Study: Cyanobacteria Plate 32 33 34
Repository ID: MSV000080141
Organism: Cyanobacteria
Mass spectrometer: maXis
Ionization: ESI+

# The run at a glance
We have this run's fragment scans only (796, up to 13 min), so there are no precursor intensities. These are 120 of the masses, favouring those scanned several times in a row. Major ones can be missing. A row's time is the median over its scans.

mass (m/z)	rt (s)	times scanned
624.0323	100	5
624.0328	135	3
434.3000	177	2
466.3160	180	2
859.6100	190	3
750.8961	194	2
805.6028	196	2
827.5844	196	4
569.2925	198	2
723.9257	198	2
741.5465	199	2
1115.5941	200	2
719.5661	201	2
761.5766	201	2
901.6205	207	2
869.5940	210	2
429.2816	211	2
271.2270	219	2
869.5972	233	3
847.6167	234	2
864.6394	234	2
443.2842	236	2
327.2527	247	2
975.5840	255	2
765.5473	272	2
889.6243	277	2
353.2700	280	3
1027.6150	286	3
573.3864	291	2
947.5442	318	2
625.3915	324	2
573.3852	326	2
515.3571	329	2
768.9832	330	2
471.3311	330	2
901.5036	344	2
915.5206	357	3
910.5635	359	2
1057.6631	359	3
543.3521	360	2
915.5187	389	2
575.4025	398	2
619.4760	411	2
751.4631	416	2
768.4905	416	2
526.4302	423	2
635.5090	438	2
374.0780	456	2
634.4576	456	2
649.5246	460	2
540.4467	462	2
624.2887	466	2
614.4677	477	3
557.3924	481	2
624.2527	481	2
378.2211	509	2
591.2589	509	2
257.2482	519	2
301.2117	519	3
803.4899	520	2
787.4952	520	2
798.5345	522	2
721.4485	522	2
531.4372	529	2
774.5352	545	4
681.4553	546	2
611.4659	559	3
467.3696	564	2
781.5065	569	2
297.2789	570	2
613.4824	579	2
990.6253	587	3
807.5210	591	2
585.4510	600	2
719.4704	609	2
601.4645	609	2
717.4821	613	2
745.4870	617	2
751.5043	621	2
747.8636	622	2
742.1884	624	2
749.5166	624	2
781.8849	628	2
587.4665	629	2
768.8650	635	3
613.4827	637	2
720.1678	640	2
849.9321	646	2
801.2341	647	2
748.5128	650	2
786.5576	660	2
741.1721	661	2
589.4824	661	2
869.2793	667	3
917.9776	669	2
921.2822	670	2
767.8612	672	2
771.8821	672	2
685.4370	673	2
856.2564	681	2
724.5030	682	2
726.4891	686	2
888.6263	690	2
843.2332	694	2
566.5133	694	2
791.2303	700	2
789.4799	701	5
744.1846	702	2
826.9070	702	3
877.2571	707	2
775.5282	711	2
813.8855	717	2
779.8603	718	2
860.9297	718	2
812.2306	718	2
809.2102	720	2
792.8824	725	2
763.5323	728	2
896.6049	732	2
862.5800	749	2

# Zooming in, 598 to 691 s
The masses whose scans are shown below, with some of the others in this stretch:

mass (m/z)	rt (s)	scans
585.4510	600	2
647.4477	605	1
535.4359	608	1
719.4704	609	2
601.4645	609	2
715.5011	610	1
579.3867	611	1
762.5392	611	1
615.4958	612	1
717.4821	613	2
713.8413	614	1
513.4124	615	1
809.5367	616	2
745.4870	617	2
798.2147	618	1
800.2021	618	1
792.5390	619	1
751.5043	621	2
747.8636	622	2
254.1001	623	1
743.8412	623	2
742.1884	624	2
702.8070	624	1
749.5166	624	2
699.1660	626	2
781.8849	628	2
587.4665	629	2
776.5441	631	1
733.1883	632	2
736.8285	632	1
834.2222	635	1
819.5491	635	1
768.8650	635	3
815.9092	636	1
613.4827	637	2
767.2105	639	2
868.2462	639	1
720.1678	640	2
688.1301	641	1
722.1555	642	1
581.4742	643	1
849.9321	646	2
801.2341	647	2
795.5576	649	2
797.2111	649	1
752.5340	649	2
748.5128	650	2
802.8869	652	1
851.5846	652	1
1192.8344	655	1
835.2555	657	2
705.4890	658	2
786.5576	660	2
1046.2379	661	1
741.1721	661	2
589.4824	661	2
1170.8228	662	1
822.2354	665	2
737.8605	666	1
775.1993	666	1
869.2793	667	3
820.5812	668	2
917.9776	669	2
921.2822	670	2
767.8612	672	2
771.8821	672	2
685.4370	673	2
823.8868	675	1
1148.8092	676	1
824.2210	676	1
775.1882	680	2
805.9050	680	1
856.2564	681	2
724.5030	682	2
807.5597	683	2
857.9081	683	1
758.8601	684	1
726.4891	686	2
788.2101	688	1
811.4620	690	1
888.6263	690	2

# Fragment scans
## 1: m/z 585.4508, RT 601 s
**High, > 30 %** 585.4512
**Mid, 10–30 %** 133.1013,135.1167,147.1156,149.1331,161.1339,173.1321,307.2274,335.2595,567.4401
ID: Peaks explained: 567.4401 C37H59O4+, 335.2595 C21H35O3+, 307.2274 C19H31O3+, 173.1321 C13H17+, 149.1331 C11H17+, 133.1013 C10H13+. Ion formula probably C37H61O5+.

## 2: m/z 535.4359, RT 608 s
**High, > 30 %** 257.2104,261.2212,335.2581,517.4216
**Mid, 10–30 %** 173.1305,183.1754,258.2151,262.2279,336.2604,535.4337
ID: Fragment formulas: 517.4216 C33H57O4+, 335.2581 C21H35O3+, 261.2212 C18H29O+, 257.2104 C15H29O3+. Ion formula probably C33H59O5+.

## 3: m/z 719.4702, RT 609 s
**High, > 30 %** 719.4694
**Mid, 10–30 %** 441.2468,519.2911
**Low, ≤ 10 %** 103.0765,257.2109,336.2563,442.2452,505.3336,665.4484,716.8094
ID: No annotation.

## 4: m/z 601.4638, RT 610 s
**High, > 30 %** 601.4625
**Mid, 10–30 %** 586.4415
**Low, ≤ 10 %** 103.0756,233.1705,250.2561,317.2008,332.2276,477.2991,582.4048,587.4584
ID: Ion formula probably C32H66NaO8+. This ion alone may not settle the call.

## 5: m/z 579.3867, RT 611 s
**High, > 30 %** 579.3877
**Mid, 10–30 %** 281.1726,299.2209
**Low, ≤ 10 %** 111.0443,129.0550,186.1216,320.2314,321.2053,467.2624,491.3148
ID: Assigned ions: 467.2624 C23H40NaO8+, 129.0550 C6H9O3+, 111.0443 C6H7O2+. Ion C31H56NaO8+, likely [M+Na]+ of C31H56O8; structure open.

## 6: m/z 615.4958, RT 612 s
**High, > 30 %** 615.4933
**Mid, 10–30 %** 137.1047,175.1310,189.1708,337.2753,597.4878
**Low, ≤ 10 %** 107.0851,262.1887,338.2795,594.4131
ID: Peaks explained: 597.4878 C39H65O4+, 337.2753 C21H37O3+, 107.0851 C8H11+. Ion formula probably C39H67O5+.

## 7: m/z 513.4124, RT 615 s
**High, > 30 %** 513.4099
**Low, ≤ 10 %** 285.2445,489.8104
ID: Ion formula C28H58NaO6+; adduct and structure open. This ion alone may not settle the call.

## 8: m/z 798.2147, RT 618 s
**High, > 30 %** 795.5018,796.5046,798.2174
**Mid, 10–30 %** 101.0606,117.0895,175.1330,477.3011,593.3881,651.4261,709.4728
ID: Small ions: 101.0606 C5H9O2+.

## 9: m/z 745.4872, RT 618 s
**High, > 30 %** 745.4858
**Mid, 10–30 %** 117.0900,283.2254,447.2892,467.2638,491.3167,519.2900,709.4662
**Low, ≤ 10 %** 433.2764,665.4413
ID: Precursor loses 2 H2O to 709.4662.

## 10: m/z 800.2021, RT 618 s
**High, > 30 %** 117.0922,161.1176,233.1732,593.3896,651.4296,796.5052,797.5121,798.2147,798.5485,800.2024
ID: Small ions: 161.1176 C8H17O3+.

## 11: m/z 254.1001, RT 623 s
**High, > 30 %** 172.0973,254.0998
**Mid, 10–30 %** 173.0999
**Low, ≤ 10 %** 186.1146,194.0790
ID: Assigned product ions: 194.0790 C8H13NNaO3+, 172.0973 C8H14NO3+. Ion C10H17NNaO5+, likely [M+Na]+ of C10H17NO5; structure open.
Structure candidates for C10H17NO5 [M+Na]+, most likely first:
- 0.42 2-[acetyl(2-acetyloxyethyl)amino]ethyl acetate, CC(=O)OCCN(CCOC(C)=O)C(C)=O
- 0.04 (2-acetamido-3-acetyloxybutyl) acetate, CC(=O)NC(COC(C)=O)C(C)OC(C)=O
- 0.03 CC(=O)OCC(COC(C)=O)N(C)C(C)=O (in silico)
- 0.51 other

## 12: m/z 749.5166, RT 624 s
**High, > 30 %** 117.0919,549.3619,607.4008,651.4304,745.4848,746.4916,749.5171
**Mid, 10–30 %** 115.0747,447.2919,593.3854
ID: Small ions: 117.0919 C6H13O2+.

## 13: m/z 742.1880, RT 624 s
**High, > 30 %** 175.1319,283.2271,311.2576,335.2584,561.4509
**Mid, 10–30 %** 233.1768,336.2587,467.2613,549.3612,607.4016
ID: Unassigned.

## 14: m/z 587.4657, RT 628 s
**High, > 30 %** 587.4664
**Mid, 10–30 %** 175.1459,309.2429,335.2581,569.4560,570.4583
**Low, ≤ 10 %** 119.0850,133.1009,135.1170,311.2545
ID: Precursor loses H2O to 569.4560. Peaks explained: 569.4560 C37H61O4+, 335.2581 C21H35O3+, 309.2429 C19H33O3+, 135.1170 C10H15+. Ion formula probably C37H63O5+.

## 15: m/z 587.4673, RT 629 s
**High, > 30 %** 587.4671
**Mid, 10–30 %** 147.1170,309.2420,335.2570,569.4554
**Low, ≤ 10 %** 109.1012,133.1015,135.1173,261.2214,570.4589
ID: Precursor loses H2O to 569.4554. Fragments: 569.4554 C37H61O4+, 335.2570 C21H35O3+, 309.2420 C19H33O3+, 261.2214 C18H29O+, 147.1170 C11H15+, 135.1173 C10H15+. Ion formula probably C37H63O5+.

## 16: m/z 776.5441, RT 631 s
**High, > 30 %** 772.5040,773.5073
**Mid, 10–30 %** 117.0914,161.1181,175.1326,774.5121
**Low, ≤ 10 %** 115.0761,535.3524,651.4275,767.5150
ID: Small ions: 117.0914 C6H13O2+, 115.0761 C6H11O2+.

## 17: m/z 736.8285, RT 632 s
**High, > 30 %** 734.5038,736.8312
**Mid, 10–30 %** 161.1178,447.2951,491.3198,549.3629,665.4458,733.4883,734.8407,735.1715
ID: Small ions: 161.1178 C8H17O3+.

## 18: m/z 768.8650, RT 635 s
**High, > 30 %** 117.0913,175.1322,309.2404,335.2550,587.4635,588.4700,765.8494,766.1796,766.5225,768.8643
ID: Small ions: 117.0913 C6H13O2+.

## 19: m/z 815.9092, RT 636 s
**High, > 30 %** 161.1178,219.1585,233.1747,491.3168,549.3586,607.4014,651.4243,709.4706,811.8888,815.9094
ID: Small ions: 161.1178 C8H17O3+.

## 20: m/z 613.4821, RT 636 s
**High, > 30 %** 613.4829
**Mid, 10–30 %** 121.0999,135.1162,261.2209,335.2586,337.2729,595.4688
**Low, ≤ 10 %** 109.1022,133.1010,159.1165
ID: Precursor loses H2O to 595.4688. Assigned ions: 595.4688 C39H63O4+, 337.2729 C21H37O3+, 335.2586 C21H35O3+, 135.1162 C10H15+. Ion C39H65O5+, likely [M+H]+ of C39H64O5; structure open.

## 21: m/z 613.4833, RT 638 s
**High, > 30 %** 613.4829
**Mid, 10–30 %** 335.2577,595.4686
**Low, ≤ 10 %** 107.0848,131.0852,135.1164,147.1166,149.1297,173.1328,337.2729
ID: Assigned product ions: 595.4686 C39H63O4+, 335.2577 C21H35O3+, 135.1164 C10H15+, 107.0848 C8H11+. Ion formula probably C39H65O5+.

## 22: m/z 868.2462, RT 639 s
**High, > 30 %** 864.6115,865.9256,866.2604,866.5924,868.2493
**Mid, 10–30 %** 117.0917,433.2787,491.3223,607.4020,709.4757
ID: Small ions: 117.0917 C6H13O2+.

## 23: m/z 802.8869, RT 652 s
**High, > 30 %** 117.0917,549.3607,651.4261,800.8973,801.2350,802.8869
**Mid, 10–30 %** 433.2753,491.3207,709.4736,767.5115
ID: Small ions: 117.0917 C6H13O2+.

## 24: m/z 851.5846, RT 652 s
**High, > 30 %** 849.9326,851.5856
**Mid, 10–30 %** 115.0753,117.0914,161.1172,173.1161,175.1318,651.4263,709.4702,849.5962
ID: Small ions: 117.0914 C6H13O2+.

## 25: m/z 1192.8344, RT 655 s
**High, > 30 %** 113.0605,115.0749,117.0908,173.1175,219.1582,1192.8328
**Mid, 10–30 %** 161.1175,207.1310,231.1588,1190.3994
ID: Small ions: 161.1175 C8H17O3+, 113.0605 C6H9O2+.

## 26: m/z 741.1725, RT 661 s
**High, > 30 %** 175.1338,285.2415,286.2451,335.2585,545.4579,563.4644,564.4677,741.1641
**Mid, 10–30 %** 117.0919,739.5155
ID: Small ions: 117.0919 C6H13O2+.

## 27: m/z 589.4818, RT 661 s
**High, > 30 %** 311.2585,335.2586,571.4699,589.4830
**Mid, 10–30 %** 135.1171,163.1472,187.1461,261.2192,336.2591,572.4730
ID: Precursor loses H2O to 571.4699. Ion C37H65O5+, likely [M+H]+ of C37H64O5; structure open. A better scan would help confirm this.

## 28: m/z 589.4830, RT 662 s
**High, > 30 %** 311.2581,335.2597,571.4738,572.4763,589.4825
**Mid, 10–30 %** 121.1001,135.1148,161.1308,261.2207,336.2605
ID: Peaks explained: 571.4738 C37H63O4+, 335.2597 C21H35O3+, 311.2581 C19H35O3+. Ion C37H65O5+, likely [M+H]+ of C37H64O5; structure open.

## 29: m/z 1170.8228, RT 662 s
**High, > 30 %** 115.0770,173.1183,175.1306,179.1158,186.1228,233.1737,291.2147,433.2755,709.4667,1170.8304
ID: Fragments: 233.1737 C12H25O4+, 186.1228 C8H16N3O2+, 173.1183 C9H17O3+. Ion formula probably C61H108N11O11+.

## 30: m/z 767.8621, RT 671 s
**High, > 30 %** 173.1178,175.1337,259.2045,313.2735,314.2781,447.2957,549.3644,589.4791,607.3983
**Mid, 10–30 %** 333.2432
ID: Small ions: 173.1178 C9H17O3+.

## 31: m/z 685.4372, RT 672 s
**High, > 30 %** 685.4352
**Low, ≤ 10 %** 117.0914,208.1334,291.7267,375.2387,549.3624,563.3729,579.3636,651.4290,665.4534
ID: Ion formula probably C42H63NaO4P+. This ion alone may not settle the call.

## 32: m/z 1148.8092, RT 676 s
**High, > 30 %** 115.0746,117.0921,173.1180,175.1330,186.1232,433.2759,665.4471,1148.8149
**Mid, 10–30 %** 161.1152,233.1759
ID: Small ions: 173.1180 C9H17O3+.

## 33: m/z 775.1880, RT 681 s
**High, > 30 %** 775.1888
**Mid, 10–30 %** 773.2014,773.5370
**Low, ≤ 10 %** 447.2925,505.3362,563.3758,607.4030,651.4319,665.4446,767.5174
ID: No annotation.

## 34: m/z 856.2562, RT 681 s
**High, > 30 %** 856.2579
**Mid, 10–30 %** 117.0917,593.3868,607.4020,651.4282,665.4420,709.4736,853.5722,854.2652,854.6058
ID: Small ions: 117.0917 C6H13O2+.

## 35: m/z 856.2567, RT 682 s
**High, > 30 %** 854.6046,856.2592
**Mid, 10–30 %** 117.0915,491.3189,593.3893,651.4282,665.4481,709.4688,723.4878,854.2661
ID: Small ions: 117.0915 C6H13O2+.

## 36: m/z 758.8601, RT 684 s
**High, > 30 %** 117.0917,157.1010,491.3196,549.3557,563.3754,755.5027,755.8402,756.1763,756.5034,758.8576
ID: Small ions: 157.1010 C12H13+, 117.0917 C6H13O2+.

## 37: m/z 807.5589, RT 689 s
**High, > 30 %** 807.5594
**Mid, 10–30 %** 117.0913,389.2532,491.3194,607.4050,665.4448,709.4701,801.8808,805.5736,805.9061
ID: Small ions: 117.0913 C6H13O2+.

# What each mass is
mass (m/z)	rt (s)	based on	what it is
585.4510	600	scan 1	tentatively C37H61O5+
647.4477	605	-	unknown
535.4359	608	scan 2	tentatively C33H59O5+
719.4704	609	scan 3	unknown
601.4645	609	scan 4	tentatively C32H66NaO8+
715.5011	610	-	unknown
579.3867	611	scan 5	probably C31H56O8 [M+Na]+
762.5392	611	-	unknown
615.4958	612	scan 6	tentatively C39H67O5+
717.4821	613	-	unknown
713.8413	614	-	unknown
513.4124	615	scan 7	probably C28H58NaO6+
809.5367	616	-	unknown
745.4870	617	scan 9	unknown
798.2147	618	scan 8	unknown
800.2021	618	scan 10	unknown
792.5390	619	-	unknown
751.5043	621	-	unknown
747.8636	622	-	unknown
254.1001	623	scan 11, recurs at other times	probably C10H17NO5 [M+Na]+ (perhaps background, or a peak's tail)
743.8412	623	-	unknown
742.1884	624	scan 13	unknown
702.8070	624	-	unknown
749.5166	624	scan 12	unknown
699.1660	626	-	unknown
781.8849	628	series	probably a PEG-type polymer or detergent, one of a series with steps of C2H4O
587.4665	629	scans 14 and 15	tentatively C37H63O5+
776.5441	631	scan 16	unknown
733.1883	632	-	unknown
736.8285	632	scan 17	unknown
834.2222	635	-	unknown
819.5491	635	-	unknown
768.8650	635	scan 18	unknown
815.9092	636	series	probably a PEG-type polymer or detergent, one of a series with steps of C2H4O
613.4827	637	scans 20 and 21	probably C39H64O5 [M+H]+
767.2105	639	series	probably a PEG-type polymer or detergent, one of a series with steps of C2H4O
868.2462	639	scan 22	unknown
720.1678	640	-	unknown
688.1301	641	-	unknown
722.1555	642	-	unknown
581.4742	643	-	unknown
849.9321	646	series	probably a PEG-type polymer or detergent, one of a series with steps of C2H4O
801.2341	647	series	probably a PEG-type polymer or detergent, one of a series with steps of C2H4O
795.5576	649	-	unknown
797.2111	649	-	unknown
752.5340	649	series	probably a PEG-type polymer or detergent, one of a series with steps of C2H4O
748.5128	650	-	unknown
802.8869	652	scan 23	unknown
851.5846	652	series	probably a PEG-type polymer or detergent, one of a series with steps of C2H4O
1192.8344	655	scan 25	unknown
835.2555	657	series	probably a PEG-type polymer or detergent, one of a series with steps of C2H4O
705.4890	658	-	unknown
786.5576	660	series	probably a PEG-type polymer or detergent, one of a series with steps of C2H4O
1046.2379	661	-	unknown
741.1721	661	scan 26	unknown
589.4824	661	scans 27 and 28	probably C37H64O5 [M+H]+
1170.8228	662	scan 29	tentatively C61H108N11O11+
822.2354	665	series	probably a PEG-type polymer or detergent, one of a series with steps of C2H4O
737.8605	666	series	probably a PEG-type polymer or detergent, one of a series with steps of C2H4O
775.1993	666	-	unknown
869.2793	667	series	probably a PEG-type polymer or detergent, one of a series with steps of C2H4O
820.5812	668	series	probably a PEG-type polymer or detergent, one of a series with steps of C2H4O
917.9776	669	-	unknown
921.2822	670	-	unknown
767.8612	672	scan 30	unknown
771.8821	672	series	probably a PEG-type polymer or detergent, one of a series with steps of C2H4O
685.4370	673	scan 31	tentatively C42H63NaO4P+
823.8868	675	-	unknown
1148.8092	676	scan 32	unknown
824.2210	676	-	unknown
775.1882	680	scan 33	unknown
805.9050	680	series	probably a PEG-type polymer or detergent, one of a series with steps of C2H4O
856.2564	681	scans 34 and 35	unknown
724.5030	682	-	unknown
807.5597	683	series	probably a PEG-type polymer or detergent, one of a series with steps of C2H4O
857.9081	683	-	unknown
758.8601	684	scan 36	unknown
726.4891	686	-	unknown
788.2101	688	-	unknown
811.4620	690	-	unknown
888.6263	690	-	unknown